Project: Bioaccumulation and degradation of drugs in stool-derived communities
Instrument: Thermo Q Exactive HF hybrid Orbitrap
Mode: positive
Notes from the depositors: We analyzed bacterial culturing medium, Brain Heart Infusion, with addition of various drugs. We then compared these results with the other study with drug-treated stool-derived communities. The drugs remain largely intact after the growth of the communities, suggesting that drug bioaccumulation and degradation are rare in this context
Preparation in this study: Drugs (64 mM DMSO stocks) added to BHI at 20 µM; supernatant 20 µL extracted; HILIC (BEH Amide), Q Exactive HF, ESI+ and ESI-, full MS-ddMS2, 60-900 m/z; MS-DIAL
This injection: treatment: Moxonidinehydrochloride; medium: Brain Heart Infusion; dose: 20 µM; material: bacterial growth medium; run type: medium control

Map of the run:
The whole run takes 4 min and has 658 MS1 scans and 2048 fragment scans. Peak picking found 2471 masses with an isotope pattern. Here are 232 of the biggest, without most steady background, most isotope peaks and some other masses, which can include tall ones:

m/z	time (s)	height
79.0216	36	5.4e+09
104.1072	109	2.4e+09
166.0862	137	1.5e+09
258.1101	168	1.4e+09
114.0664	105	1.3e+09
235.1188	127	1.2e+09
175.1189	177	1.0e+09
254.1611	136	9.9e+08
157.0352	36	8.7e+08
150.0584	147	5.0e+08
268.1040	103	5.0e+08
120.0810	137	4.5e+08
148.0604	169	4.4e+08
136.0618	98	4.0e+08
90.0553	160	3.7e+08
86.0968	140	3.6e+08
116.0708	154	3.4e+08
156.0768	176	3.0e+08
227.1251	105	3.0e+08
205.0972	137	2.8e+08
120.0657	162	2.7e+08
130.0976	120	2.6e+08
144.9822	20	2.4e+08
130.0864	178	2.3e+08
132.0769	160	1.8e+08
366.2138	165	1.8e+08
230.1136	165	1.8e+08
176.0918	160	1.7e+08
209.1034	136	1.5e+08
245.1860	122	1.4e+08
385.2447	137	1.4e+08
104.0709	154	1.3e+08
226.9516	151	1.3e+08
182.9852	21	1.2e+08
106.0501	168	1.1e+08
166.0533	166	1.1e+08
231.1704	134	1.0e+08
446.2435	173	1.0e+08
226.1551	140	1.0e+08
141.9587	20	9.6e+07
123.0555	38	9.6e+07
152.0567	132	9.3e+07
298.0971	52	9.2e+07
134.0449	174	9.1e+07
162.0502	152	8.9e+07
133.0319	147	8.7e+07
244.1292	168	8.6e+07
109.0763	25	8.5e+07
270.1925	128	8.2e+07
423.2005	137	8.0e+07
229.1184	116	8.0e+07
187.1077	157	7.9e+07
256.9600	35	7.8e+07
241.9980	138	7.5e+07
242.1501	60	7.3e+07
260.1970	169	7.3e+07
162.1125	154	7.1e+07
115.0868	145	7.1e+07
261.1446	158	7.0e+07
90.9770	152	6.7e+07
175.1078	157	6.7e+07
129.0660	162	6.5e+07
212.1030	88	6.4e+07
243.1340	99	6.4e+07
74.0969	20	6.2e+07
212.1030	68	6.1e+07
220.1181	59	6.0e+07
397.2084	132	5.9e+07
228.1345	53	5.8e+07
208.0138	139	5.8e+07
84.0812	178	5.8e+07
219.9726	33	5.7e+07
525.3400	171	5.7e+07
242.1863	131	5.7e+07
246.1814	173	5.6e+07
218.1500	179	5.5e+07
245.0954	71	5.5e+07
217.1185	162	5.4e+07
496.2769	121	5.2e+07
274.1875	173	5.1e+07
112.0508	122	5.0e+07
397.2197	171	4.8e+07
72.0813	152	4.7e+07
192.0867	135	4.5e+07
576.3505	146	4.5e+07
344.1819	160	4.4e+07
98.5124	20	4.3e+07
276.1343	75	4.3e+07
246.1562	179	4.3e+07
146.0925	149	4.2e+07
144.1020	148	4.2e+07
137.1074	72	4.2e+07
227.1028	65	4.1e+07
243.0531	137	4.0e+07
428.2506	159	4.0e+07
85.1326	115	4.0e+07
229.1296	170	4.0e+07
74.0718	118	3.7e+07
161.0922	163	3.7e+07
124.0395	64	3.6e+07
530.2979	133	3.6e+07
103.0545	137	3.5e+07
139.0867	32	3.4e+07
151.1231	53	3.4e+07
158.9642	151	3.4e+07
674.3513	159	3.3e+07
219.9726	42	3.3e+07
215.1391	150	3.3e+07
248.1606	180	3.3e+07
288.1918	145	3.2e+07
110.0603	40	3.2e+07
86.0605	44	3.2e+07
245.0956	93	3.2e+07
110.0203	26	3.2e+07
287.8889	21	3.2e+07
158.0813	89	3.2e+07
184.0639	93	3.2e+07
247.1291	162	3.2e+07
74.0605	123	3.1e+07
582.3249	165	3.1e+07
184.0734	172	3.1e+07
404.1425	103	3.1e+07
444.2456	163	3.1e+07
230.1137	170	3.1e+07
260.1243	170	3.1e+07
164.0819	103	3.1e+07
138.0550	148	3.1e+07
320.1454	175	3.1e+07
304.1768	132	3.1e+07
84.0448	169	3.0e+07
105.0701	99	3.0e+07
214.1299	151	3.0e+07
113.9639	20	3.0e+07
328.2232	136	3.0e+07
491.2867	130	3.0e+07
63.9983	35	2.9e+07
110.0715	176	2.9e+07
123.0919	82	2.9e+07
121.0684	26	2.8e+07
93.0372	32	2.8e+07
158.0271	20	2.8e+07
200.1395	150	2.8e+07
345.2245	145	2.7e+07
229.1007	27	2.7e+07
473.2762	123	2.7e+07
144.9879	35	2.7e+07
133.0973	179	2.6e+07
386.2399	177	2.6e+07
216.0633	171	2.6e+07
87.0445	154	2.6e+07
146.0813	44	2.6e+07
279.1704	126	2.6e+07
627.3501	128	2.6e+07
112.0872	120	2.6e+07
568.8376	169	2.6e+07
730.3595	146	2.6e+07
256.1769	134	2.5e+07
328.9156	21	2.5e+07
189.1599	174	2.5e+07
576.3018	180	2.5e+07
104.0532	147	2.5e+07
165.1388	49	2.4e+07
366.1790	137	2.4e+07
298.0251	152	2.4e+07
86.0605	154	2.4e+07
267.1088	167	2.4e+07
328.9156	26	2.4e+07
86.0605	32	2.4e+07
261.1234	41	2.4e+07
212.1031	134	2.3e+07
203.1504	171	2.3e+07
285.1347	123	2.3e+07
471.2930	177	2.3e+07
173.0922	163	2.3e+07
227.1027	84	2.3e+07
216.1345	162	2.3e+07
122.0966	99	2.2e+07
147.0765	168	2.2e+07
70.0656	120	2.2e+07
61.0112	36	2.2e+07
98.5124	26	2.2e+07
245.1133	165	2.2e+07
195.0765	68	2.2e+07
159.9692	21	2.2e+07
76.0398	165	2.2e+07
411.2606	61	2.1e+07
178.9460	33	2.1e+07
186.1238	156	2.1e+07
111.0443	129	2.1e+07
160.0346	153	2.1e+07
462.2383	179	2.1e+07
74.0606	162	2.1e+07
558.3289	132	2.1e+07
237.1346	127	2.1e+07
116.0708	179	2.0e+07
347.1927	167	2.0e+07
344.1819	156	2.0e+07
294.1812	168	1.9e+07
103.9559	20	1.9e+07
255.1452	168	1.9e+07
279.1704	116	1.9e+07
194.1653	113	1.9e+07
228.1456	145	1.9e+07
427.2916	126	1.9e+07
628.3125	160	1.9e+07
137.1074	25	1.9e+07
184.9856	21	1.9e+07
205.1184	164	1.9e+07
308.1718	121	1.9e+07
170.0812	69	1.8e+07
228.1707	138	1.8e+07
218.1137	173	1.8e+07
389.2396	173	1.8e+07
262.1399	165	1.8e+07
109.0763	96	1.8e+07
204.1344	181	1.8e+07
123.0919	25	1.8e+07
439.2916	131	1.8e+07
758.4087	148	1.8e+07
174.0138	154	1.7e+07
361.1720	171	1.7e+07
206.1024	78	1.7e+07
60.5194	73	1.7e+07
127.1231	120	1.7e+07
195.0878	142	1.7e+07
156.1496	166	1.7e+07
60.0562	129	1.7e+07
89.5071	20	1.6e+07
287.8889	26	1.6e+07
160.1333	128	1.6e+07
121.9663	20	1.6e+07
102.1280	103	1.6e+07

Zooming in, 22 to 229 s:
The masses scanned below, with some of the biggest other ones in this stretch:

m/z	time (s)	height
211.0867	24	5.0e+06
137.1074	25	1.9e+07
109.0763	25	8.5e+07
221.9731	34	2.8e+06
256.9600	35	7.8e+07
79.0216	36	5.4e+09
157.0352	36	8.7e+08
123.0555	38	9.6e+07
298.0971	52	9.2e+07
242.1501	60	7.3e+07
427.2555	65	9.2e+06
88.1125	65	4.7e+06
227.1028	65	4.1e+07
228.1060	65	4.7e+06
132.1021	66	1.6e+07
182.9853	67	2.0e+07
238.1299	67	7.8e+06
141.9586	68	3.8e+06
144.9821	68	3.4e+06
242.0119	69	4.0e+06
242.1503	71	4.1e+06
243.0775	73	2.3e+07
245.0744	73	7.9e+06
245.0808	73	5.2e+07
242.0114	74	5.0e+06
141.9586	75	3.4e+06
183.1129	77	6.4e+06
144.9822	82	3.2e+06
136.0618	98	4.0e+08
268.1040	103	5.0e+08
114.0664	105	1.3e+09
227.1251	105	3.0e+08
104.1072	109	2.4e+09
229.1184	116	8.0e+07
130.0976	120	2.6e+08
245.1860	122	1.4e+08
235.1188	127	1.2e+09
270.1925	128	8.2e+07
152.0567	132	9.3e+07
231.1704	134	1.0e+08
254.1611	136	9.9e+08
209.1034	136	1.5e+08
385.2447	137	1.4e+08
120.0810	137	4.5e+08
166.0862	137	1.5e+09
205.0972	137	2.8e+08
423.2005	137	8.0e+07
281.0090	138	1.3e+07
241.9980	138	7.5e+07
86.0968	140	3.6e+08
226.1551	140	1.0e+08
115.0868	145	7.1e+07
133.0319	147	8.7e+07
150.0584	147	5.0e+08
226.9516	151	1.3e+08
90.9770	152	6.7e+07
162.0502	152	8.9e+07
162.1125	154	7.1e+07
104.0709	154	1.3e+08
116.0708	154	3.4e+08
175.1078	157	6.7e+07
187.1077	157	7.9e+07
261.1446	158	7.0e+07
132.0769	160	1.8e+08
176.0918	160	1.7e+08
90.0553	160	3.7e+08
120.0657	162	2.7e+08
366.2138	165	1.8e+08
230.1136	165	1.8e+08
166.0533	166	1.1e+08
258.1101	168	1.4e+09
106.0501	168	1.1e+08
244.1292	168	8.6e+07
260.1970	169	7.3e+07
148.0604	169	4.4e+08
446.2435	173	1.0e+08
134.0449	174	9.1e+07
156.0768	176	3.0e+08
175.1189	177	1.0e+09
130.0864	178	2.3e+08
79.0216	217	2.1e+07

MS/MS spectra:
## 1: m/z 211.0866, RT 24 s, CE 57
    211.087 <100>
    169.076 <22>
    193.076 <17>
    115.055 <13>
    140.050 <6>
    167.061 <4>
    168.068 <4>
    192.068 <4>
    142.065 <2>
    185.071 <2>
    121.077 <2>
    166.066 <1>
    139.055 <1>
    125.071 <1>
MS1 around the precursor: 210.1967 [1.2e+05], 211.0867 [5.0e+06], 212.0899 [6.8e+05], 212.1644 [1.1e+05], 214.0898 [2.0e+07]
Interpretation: C13H10N2O, [M+H]+: 1-acetyl beta carboline or an isomer (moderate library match). CC(=O)c1nccc2c1[nH]c1ccccc12.
Fragment ions:
166.066 C12H8N+ (CH3NO lost)
167.061 C11H7N2+ (C2H4O lost)
169.076 C11H9N2+ (C2H2O lost)
185.071 C11H9N2O+ (C2H2 lost)
192.068 C13H8N2+•
193.076 C13H9N2+ (H2O lost)
211.087 C13H11N2O+ precursor

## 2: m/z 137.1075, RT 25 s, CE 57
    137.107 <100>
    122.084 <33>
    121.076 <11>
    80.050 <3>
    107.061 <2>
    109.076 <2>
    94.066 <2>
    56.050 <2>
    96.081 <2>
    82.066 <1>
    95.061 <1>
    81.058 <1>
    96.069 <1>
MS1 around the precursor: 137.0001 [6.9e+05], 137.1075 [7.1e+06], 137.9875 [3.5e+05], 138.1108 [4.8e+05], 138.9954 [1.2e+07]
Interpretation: C8H13N2+; most likely C8H12N2 as [M+H]+. No structure assigned.
Candidates for C8H12N2 [M+H]+, with the chance of each:
3-Ethyl-2,5-dimethylpyrazine, CCc1nc(C)cnc1C: 0.42
2-ethyl-3,5-dimethylpyrazine, CCc1ncc(C)nc1C: 0.25
5-Ethyl-2,3-dimethylpyrazine, CCc1cnc(C)c(C)n1: 0.14
2,6-Diethylpyrazine, CCc1cncc(CC)n1: 0.06
not listed: 0.13
Fragment ions:
56.050 C3H6N+ (C5H7N lost)
80.050 C5H6N+ (C3H7N lost)
82.066 C5H8N+ (C3H5N lost)
94.066 C6H8N+ (C2H5N lost)
96.081 C6H10N+ (C2H3N lost)
107.061 C6H7N2+ (C2H6 lost)
109.076 C6H9N2+ (C2H4 lost)
121.076 C7H9N2+ (CH4 lost)
122.084 C7H10N2+•
137.107 C8H13N2+ precursor

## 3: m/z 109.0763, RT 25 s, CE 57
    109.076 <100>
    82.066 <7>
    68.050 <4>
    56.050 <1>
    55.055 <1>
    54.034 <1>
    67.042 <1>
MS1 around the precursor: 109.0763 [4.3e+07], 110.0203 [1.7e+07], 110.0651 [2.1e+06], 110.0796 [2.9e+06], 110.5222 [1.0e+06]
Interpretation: Composition C6H9N2+; not identified further.
Fragment ions:
54.034 C3H4N+ (C3H5N lost)
55.055 C4H7+ (C2H2N2 lost)
56.050 C3H6N+ (C3H3N lost)
68.050 C4H6N+ (C2H3N lost)
82.066 C5H8N+ (HCN lost)
109.076 C6H9N2+ precursor

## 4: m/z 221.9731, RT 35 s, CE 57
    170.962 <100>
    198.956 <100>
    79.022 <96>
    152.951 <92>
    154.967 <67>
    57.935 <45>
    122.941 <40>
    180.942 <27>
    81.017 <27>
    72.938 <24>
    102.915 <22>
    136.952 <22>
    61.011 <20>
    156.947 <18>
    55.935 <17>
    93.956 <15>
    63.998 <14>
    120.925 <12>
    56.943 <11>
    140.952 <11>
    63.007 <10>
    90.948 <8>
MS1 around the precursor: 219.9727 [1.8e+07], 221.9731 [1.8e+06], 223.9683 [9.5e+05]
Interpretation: Likely inorganic or metal-containing ion.

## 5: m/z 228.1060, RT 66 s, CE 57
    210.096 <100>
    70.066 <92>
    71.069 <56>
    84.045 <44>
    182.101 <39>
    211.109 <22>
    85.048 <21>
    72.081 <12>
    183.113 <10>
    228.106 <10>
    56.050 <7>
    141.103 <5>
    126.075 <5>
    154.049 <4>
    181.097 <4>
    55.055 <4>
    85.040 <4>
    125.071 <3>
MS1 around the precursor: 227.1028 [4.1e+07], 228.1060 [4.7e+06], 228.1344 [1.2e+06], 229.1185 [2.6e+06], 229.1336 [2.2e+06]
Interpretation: Composition C10H15N2O4+; not identified further. The selected precursor is its M+1 isotope peak.

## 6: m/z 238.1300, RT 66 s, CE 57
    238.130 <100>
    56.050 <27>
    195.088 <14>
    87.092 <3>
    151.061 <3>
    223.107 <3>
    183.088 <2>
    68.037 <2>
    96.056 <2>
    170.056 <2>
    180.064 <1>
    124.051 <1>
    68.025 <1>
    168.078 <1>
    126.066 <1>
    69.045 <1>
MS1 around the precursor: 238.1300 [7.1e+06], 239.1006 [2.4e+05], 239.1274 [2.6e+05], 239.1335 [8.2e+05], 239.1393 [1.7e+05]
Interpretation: Best ion formula, uncertain: C10H16N5O2+.
Fragment ions:
56.050 C3H6N+
87.092 C4H11N2+
96.056 C4H6N3+
124.051 C5H6N3O+
151.061 C6H7N4O+ (C4H9NO lost)
183.088 C7H11N4O2+ (C3H5N lost)
195.088 C8H11N4O2+ (C2H5N lost)
238.130 C10H16N5O2+ precursor

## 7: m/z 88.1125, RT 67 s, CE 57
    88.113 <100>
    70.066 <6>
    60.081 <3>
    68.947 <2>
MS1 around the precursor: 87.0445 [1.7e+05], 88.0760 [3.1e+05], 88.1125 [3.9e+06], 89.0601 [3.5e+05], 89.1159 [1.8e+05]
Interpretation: C5H14N+; most likely C5H13N as [M+H]+. No structure assigned.

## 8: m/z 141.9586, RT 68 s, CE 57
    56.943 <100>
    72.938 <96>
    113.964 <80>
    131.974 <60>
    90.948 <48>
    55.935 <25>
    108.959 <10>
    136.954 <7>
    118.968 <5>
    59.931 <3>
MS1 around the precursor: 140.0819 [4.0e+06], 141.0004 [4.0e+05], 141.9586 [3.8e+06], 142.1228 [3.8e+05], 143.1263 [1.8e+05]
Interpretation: Likely inorganic or metal-containing ion.

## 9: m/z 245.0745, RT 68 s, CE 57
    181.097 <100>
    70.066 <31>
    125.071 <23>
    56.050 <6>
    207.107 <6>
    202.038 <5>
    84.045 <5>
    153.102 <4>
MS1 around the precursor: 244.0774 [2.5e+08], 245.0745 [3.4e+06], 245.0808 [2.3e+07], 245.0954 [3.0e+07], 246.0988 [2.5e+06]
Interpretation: Fragments with one fitting formula: 56.050 C3H6N+. Formula: undetermined. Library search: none. The spectrum may be mixed.

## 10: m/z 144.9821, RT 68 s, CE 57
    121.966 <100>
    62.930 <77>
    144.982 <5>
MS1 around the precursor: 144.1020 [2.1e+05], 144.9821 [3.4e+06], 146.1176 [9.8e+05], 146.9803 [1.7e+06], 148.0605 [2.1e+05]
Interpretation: Likely inorganic or metal-containing ion.

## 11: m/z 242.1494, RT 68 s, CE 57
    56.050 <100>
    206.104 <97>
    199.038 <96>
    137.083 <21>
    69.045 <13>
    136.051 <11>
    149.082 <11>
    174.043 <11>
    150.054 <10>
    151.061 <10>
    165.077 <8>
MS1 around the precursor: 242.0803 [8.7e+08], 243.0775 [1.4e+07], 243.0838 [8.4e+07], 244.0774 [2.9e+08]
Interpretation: Best ion formula, uncertain: C11H20N3O3+. A better scan would help confirm this. The spectrum may be mixed.

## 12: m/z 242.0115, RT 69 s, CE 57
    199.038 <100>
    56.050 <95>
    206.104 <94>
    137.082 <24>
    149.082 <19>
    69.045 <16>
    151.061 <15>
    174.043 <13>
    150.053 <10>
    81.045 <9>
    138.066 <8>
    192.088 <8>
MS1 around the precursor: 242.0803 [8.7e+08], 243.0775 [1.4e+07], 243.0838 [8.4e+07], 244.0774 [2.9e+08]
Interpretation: Fragments with one fitting formula: 56.050 C3H6N+. Formula: undetermined. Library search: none. The spectrum may be mixed.

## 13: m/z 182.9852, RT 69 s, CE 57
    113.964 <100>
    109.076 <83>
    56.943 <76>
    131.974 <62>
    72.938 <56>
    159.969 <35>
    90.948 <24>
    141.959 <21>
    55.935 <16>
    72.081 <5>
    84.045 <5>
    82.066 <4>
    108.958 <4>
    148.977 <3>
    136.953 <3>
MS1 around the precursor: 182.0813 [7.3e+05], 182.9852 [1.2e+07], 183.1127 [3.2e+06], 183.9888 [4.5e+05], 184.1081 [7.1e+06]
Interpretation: Likely inorganic or metal-containing ion.

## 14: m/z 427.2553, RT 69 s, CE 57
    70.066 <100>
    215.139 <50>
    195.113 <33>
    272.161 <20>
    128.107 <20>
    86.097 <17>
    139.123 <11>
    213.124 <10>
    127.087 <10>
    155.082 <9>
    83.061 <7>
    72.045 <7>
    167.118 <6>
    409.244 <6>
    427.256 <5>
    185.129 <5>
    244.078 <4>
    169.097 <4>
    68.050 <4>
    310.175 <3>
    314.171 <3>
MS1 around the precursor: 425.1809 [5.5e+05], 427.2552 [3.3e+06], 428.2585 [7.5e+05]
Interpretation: C20H35N4O6+; most likely C20H34N4O6 as [M+H]+. No structure assigned.
Candidates for C20H34N4O6 [M+H]+, with the chance of each:
CC(=O)NC(CC(C)C)C(=O)NCC(=O)N1CCCC1C(=O)NC(C(=O)O)C(C)C (in silico): 0.12
not listed: 0.88
Fragment ions:
70.066 C4H8N+
72.045 C3H6NO+
83.061 C4H7N2+
86.097 C5H12N+
127.087 C6H11N2O+
128.107 C7H14NO+
139.123 C8H15N2+
155.082 C7H11N2O2+
167.118 C9H15N2O+
185.129 C9H17N2O2+
195.113 C10H15N2O2+
213.124 C10H17N2O3+
215.139 C10H19N2O3+
272.161 C12H22N3O4+
427.256 C20H35N4O6+ precursor

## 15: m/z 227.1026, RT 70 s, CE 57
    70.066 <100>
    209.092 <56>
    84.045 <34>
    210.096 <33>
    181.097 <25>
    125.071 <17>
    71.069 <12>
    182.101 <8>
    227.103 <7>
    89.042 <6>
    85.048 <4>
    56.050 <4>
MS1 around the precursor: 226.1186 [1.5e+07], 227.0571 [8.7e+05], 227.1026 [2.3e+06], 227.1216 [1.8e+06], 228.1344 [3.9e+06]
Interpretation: [M+H]+ of C10H14N2O4; a weak lead is Cyclo(Pro-Glu), O=C(O)CCC1NC(=O)C2CCCN2C1=O or something close to it. The spectrum may be mixed.
Fragment ions:
70.066 C4H8N+
84.045 C4H6NO+
125.071 C6H9N2O+
181.097 C9H13N2O2+ (CH2O2 lost)
209.092 C10H13N2O3+ (H2O lost)
227.103 C10H15N2O4+ precursor

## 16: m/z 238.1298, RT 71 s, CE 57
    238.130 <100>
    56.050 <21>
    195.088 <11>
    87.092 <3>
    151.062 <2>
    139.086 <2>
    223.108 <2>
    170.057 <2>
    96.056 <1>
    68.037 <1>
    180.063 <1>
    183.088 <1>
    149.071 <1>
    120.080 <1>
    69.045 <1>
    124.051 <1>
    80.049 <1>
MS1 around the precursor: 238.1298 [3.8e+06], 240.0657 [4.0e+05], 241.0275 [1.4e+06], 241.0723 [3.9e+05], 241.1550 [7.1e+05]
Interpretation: Best ion formula, uncertain: C10H16N5O2+.
Fragment ions:
56.050 C3H6N+
69.045 C3H5N2+
87.092 C4H11N2+
96.056 C4H6N3+
120.080 C8H10N+
124.051 C5H6N3O+
139.086 C7H11N2O+ (C3H5N3O lost)
149.071 C8H9N2O+ (C2H7N3O lost)
151.062 C6H7N4O+ (C4H9NO lost)
183.088 C7H11N4O2+ (C3H5N lost)
195.088 C8H11N4O2+ (C2H5N lost)
238.130 C10H16N5O2+ precursor

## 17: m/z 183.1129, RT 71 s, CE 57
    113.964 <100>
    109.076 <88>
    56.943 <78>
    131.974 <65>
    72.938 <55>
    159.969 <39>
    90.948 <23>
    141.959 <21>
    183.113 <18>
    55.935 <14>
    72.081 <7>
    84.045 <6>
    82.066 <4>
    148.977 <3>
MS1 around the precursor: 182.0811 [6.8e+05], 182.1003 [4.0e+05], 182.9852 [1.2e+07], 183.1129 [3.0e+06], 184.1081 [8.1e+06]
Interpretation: Composition C9H15N2O2+; not identified further. May be an in-source fragment. Some main peaks are unassigned, so the spectrum may be mixed. The spectrum may be mixed.

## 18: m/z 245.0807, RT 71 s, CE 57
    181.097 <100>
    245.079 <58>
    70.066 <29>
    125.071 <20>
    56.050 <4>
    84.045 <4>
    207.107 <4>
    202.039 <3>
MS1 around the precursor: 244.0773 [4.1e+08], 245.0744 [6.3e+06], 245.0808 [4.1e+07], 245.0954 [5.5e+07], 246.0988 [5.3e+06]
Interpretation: Fragments with one fitting formula: 125.071 C6H9N2O+, 70.066 C4H8N+. Often a marker: 70.066 (proline immonium); isomers are possible. Formula: undetermined. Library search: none. The spectrum may be mixed.

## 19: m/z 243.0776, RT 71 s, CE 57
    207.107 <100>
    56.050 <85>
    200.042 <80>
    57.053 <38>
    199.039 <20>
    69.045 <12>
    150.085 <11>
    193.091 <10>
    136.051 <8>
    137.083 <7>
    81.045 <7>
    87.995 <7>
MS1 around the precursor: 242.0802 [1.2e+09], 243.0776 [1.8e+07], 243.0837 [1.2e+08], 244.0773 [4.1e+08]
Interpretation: Fragments with one fitting formula: 137.083 C6H9N4+, 81.045 C4H5N2+, 69.045 C3H5N2+, 56.050 C3H6N+. Formula: undetermined. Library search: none. The spectrum may be mixed.

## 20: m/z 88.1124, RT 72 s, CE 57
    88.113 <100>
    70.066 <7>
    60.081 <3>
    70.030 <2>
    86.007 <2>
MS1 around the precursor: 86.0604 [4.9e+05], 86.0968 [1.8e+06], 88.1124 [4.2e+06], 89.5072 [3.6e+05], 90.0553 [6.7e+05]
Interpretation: Composition C5H14N+; not identified further. A better scan would help confirm this.

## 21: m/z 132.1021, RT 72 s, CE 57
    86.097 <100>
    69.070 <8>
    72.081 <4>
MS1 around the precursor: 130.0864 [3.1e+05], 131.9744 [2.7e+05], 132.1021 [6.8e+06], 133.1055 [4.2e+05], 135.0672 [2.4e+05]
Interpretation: [M+H]+ of C6H13NO2; a weak lead is Leucine, CC(C)CC(N)C(=O)O or something close to it.
Fragment ions:
69.070 C5H9+ (CH5NO2 lost)
86.097 C5H12N+ (CH2O2 lost)

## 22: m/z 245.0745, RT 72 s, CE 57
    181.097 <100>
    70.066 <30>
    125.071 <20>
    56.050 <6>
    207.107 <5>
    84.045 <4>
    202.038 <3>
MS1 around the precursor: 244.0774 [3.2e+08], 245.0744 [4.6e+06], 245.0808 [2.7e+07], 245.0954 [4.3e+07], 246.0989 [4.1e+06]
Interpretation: Fragments with one fitting formula: 56.050 C3H6N+. Formula: undetermined. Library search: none. The spectrum may be mixed.

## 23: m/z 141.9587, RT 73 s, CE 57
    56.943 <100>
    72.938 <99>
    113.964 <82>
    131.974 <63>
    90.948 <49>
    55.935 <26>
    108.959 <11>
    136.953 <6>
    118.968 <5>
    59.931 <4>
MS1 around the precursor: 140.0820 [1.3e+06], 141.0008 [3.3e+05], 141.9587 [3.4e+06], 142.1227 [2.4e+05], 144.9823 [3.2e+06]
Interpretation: Likely inorganic or metal-containing ion.

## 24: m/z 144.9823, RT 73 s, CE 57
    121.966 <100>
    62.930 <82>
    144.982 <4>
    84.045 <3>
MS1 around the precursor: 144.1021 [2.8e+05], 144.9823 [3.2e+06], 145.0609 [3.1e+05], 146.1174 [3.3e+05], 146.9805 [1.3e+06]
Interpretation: Likely inorganic or metal-containing ion.

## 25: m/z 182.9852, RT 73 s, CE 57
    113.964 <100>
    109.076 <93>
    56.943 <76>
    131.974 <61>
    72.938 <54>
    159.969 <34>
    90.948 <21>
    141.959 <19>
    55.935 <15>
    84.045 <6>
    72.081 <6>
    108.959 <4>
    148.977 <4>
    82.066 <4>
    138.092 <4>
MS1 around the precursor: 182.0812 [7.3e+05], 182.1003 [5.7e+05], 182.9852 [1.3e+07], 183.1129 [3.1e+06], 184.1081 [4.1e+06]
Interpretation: Likely inorganic or metal-containing ion.

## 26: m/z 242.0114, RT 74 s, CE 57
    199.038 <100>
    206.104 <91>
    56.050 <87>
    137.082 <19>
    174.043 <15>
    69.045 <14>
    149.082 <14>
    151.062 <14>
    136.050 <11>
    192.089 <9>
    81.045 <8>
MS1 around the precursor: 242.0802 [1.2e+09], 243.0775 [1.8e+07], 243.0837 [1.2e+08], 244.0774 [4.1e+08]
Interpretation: Fragments with one fitting formula: 56.050 C3H6N+. Formula: undetermined. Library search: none. The spectrum may be mixed.

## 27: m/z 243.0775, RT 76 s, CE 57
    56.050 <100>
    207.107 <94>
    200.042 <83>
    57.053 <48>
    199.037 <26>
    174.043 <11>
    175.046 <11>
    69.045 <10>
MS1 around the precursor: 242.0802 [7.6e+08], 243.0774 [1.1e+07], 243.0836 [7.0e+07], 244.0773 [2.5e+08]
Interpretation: Fragments with one fitting formula: 69.045 C3H5N2+, 56.050 C3H6N+. Formula: undetermined. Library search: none. The spectrum may be mixed.

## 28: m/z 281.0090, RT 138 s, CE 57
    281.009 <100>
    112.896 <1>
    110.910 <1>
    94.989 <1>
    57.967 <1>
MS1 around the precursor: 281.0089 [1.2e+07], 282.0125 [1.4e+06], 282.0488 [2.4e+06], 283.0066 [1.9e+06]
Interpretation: Likely inorganic or metal-containing ion.

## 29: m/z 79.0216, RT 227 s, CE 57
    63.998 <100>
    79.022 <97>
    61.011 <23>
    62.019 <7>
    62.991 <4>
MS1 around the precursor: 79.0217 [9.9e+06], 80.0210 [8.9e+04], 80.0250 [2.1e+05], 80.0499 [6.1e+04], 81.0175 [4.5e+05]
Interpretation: C2H6OS, seen as [M+H]+; assigned to Dimethyl sulfoxide, C[S+](C)[O-].
Candidates for C2H6OS [M+H]+, with the chance of each:
Dimethyl sulfoxide, C[S+](C)[O-]: 0.90
not listed: 0.10
Fragment ions:
61.011 C2H5S+ (H2O lost)
62.991 CH3OS+ (CH4 lost)
79.022 C2H7OS+ precursor

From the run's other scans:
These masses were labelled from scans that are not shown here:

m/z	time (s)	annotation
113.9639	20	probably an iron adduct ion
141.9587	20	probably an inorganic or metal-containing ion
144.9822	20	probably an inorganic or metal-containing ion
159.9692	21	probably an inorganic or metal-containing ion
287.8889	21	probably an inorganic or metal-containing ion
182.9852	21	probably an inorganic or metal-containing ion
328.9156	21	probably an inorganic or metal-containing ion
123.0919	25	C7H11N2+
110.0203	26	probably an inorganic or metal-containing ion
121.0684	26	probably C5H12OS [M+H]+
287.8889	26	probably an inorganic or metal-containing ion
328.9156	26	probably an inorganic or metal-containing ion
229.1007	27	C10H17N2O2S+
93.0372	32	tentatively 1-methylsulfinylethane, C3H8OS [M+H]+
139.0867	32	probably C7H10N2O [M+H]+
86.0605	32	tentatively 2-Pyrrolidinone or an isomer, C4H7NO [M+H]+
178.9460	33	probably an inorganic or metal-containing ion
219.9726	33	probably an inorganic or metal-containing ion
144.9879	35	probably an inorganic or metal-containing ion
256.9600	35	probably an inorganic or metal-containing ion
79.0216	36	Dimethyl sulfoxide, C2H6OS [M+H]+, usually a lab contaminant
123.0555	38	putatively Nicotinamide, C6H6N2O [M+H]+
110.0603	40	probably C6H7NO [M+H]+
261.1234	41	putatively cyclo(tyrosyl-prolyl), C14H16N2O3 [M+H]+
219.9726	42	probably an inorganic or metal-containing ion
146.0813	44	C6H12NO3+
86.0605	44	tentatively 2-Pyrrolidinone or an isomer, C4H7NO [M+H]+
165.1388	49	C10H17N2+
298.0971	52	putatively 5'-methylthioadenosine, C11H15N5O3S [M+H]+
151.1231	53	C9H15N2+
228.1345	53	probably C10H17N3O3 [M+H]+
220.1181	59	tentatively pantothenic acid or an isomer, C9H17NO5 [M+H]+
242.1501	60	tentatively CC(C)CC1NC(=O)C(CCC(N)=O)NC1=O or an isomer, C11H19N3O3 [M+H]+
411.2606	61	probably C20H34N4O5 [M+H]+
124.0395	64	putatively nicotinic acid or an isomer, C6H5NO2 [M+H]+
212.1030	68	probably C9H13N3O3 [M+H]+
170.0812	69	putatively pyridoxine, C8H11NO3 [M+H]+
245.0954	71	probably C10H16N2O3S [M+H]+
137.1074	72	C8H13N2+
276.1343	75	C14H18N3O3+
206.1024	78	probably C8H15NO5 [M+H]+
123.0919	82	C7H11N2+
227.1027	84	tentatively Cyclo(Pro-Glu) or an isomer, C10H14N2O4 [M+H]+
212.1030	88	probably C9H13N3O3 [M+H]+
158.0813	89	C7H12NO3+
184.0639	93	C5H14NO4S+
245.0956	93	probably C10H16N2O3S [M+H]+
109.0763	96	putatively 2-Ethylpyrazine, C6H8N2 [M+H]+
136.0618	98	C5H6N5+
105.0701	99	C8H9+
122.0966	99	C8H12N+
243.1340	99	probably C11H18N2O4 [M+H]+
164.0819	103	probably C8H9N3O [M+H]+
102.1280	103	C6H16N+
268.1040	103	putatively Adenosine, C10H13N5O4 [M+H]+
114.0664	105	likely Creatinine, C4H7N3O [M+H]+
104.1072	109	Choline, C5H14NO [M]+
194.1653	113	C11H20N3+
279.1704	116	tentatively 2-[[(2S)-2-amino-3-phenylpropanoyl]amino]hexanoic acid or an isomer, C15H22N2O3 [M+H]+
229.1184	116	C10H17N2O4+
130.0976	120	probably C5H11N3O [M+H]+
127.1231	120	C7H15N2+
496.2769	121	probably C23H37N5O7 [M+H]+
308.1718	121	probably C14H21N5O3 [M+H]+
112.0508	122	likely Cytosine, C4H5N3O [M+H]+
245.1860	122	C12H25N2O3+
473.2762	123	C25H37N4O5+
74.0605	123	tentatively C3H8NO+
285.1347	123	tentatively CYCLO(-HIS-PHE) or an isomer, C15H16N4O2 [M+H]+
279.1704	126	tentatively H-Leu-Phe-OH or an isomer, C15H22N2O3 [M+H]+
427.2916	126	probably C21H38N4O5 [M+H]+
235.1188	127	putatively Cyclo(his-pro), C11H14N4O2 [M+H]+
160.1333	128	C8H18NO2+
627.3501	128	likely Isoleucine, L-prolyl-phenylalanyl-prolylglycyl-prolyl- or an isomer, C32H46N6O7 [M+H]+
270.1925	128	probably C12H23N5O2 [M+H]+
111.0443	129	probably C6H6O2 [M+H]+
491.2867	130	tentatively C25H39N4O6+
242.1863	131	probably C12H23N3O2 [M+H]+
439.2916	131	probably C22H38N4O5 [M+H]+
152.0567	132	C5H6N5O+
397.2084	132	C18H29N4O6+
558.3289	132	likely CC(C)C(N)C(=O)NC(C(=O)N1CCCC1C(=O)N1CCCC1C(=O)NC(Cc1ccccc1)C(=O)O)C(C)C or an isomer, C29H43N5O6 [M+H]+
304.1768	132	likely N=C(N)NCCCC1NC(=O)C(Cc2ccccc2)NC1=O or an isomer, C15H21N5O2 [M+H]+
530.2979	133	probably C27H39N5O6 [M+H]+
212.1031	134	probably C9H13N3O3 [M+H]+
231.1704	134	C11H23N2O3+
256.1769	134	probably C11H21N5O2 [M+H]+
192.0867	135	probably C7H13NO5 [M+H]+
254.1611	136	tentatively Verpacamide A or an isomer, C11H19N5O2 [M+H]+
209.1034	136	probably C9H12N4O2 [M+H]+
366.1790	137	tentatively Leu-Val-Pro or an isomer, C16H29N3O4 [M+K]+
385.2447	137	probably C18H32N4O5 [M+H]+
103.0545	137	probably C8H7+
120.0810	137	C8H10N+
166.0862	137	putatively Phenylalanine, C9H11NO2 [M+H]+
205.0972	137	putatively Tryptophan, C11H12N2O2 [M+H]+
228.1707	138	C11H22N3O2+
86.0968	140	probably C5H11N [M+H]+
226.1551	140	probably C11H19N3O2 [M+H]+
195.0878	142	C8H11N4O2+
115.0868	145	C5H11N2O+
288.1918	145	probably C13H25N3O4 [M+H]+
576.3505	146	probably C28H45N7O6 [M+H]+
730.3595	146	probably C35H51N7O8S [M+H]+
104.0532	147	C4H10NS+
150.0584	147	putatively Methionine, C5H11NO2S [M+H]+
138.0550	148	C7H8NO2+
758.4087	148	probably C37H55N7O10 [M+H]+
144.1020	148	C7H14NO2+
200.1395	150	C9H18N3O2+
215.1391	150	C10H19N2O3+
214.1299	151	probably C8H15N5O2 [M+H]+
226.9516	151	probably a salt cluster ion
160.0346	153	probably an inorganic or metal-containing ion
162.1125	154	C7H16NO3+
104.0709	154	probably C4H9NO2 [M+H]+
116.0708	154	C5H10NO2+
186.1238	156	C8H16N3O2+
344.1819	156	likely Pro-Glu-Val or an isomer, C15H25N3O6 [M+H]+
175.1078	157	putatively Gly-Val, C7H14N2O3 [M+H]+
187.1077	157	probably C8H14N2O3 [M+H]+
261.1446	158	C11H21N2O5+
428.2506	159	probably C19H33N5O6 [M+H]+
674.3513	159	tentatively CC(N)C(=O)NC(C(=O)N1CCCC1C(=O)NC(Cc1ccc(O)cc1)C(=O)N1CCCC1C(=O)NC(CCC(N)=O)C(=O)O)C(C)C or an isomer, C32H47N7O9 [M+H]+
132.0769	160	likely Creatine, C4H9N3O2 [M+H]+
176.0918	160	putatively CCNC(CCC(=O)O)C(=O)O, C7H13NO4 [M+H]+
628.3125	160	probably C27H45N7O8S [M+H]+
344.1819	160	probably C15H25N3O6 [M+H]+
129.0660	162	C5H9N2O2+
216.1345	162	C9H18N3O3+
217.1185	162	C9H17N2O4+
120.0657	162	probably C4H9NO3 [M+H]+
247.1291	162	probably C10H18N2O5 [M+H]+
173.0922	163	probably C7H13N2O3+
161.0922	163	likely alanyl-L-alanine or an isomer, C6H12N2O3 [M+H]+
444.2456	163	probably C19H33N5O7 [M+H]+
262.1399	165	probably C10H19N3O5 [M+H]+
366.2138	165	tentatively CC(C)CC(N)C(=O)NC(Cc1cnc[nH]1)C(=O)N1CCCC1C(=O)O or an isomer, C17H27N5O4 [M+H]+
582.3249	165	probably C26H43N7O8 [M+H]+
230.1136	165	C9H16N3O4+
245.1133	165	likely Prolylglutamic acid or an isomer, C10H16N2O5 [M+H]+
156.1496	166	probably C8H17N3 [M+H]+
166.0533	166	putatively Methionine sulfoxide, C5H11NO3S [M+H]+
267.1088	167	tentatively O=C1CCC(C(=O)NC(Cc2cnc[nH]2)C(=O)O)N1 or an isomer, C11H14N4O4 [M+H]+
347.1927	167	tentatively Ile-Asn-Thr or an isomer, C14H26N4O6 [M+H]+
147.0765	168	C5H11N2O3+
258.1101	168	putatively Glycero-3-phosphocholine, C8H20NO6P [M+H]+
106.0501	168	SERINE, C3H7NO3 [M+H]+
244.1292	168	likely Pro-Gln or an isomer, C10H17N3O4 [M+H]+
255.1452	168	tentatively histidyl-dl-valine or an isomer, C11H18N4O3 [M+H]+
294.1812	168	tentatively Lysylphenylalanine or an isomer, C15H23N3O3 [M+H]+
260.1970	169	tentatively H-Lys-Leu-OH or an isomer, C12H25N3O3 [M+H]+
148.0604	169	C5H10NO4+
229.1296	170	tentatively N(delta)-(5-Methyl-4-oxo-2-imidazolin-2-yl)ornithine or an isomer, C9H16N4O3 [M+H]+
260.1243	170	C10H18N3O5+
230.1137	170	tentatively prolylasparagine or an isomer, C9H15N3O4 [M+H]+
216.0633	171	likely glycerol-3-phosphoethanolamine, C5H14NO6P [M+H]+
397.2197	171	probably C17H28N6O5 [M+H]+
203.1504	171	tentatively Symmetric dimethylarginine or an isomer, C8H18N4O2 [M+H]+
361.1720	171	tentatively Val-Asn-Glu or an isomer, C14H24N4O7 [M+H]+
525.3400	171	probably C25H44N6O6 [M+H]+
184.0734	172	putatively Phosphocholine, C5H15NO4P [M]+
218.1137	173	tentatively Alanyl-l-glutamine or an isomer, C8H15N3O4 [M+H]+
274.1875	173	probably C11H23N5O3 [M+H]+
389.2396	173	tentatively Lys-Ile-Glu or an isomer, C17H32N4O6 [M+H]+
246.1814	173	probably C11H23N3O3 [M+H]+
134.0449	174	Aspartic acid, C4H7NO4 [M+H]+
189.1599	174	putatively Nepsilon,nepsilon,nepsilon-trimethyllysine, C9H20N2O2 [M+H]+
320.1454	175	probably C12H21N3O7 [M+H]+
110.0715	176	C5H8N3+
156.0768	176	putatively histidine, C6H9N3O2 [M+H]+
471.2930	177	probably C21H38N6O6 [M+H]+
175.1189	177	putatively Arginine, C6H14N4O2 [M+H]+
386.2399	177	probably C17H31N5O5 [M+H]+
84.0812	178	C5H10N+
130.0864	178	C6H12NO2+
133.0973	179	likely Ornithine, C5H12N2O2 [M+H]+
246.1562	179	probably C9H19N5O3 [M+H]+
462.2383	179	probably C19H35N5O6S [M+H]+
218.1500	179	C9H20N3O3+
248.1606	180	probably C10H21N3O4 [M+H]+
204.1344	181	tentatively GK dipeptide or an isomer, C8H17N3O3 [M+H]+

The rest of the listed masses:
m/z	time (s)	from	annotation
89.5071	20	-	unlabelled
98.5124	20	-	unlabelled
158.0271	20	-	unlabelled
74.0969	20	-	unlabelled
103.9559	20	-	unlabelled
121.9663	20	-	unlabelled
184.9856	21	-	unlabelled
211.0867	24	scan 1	tentatively 1-acetyl beta carboline or an isomer, C13H10N2O [M+H]+
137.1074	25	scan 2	probably C8H12N2 [M+H]+
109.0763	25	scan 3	C6H9N2+
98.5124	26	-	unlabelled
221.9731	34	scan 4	probably an inorganic or metal-containing ion
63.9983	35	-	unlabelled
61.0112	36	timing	probably [M+H-H2O]+ of the molecule that gives 79.0216 (Dimethyl sulfoxide), usually a lab contaminant
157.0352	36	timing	probably [2M+H]+ of the molecule that gives 79.0216 (Dimethyl sulfoxide), usually a lab contaminant
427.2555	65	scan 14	probably C20H34N4O6 [M+H]+
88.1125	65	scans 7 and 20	probably C5H13N [M+H]+
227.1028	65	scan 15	tentatively Cyclo(Pro-Glu) or an isomer, C10H14N2O4 [M+H]+ (the spectrum may be mixed)
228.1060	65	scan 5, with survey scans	probably an isotope peak of 227.1028
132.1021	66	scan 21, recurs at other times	tentatively Leucine or an isomer, C6H13NO2 [M+H]+ (perhaps background, or a peak's tail)
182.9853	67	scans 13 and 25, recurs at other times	probably an inorganic or metal-containing ion (perhaps background, or a peak's tail)
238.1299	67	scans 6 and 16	tentatively C10H16N5O2+
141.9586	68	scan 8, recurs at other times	probably an inorganic or metal-containing ion (perhaps background, or a peak's tail)
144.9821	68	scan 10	probably an inorganic or metal-containing ion
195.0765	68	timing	probably [M+H-NH3]+ of the molecule that gives 212.1030 (C9H13N3O3)
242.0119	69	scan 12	unlabelled
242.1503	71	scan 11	tentatively C11H20N3O3+ (the spectrum may be mixed)
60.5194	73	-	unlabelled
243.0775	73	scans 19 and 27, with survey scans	probably an isotope peak of 242.0802
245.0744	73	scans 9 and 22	unlabelled
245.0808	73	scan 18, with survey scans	probably an isotope peak of 242.0802
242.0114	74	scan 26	unlabelled
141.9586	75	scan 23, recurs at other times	probably an inorganic or metal-containing ion (perhaps background, or a peak's tail)
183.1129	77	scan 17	probably C9H15N2O2+ (the spectrum may be mixed)
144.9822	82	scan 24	probably an inorganic or metal-containing ion
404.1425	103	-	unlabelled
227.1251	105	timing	probably [2M+H]+ of the molecule that gives 114.0664 (likely Creatinine)
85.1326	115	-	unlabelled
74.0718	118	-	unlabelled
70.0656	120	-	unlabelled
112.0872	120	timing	probably [M+H-H2O]+ of the molecule that gives 130.0976 (C5H11N3O)
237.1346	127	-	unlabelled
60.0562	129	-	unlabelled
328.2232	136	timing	probably [M+H]+ of the molecule that gives 366.1790 (tentatively Leu-Val-Pro or an isomer)
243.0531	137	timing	probably [M+K]+ of the molecule that gives 205.0972 (putatively Tryptophan)
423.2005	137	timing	probably [M+K]+ of the molecule that gives 385.2447 (C18H32N4O5)
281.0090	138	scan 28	probably an inorganic or metal-containing ion
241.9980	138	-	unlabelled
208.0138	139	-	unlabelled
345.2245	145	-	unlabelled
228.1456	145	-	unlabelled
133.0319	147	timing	probably [M+H-NH3]+ of the molecule that gives 150.0584 (putatively Methionine)
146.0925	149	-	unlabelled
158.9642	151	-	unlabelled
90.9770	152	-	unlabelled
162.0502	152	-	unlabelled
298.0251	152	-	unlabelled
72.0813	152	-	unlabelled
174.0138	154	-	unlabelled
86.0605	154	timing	probably [M+H-H2O]+ of the molecule that gives 104.0709 (C4H9NO2)
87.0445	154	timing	probably [M+H-NH3]+ of the molecule that gives 104.0709 (C4H9NO2)
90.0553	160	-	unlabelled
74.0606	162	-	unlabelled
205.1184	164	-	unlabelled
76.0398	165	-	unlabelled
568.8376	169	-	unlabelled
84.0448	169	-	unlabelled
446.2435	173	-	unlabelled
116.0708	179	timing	probably [M+H-NH3]+ of the molecule that gives 133.0973 (likely Ornithine)
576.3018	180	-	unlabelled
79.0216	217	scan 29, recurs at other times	Dimethyl sulfoxide, C2H6OS [M+H]+, usually a lab contaminant (perhaps background, or a peak's tail)

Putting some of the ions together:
- At 36 s, 3 masses probably come from one molecule, Dimethyl sulfoxide (C2H6OS), usually a lab contaminant: 79.0216 [M+H]+, 61.0112 [M+H-H2O]+ and 157.0352 [2M+H]+.
- At 68 s, 2 masses probably come from one molecule, C9H13N3O3: 212.1030 [M+H]+ and 195.0765 [M+H-NH3]+.
- At 105 s, 2 masses probably come from one molecule, likely Creatinine (C4H7N3O): 114.0664 [M+H]+ and 227.1251 [2M+H]+.
- At 120 s, 2 masses probably come from one molecule, C5H11N3O: 130.0976 [M+H]+ and 112.0872 [M+H-H2O]+.
- At 137 s, 2 masses probably come from one molecule, tentatively Leu-Val-Pro or an isomer (C16H29N3O4): 366.1790 [M+K]+ and 328.2232 [M+H]+.
- At 137 s, 2 masses probably come from one molecule, C18H32N4O5: 385.2447 [M+H]+ and 423.2005 [M+K]+.
- At 137 s, 2 masses probably come from one molecule, putatively Tryptophan (C11H12N2O2): 205.0972 [M+H]+ and 243.0531 [M+K]+.
- At 147 s, 2 masses probably come from one molecule, putatively Methionine (C5H11NO2S): 150.0584 [M+H]+ and 133.0319 [M+H-NH3]+.
- At 154 s, 3 masses probably come from one molecule, C4H9NO2: 104.0709 [M+H]+, 86.0605 [M+H-H2O]+ and 87.0445 [M+H-NH3]+.
- At 179 s, 2 masses probably come from one molecule, likely Ornithine (C5H12N2O2): 133.0973 [M+H]+ and 116.0708 [M+H-NH3]+.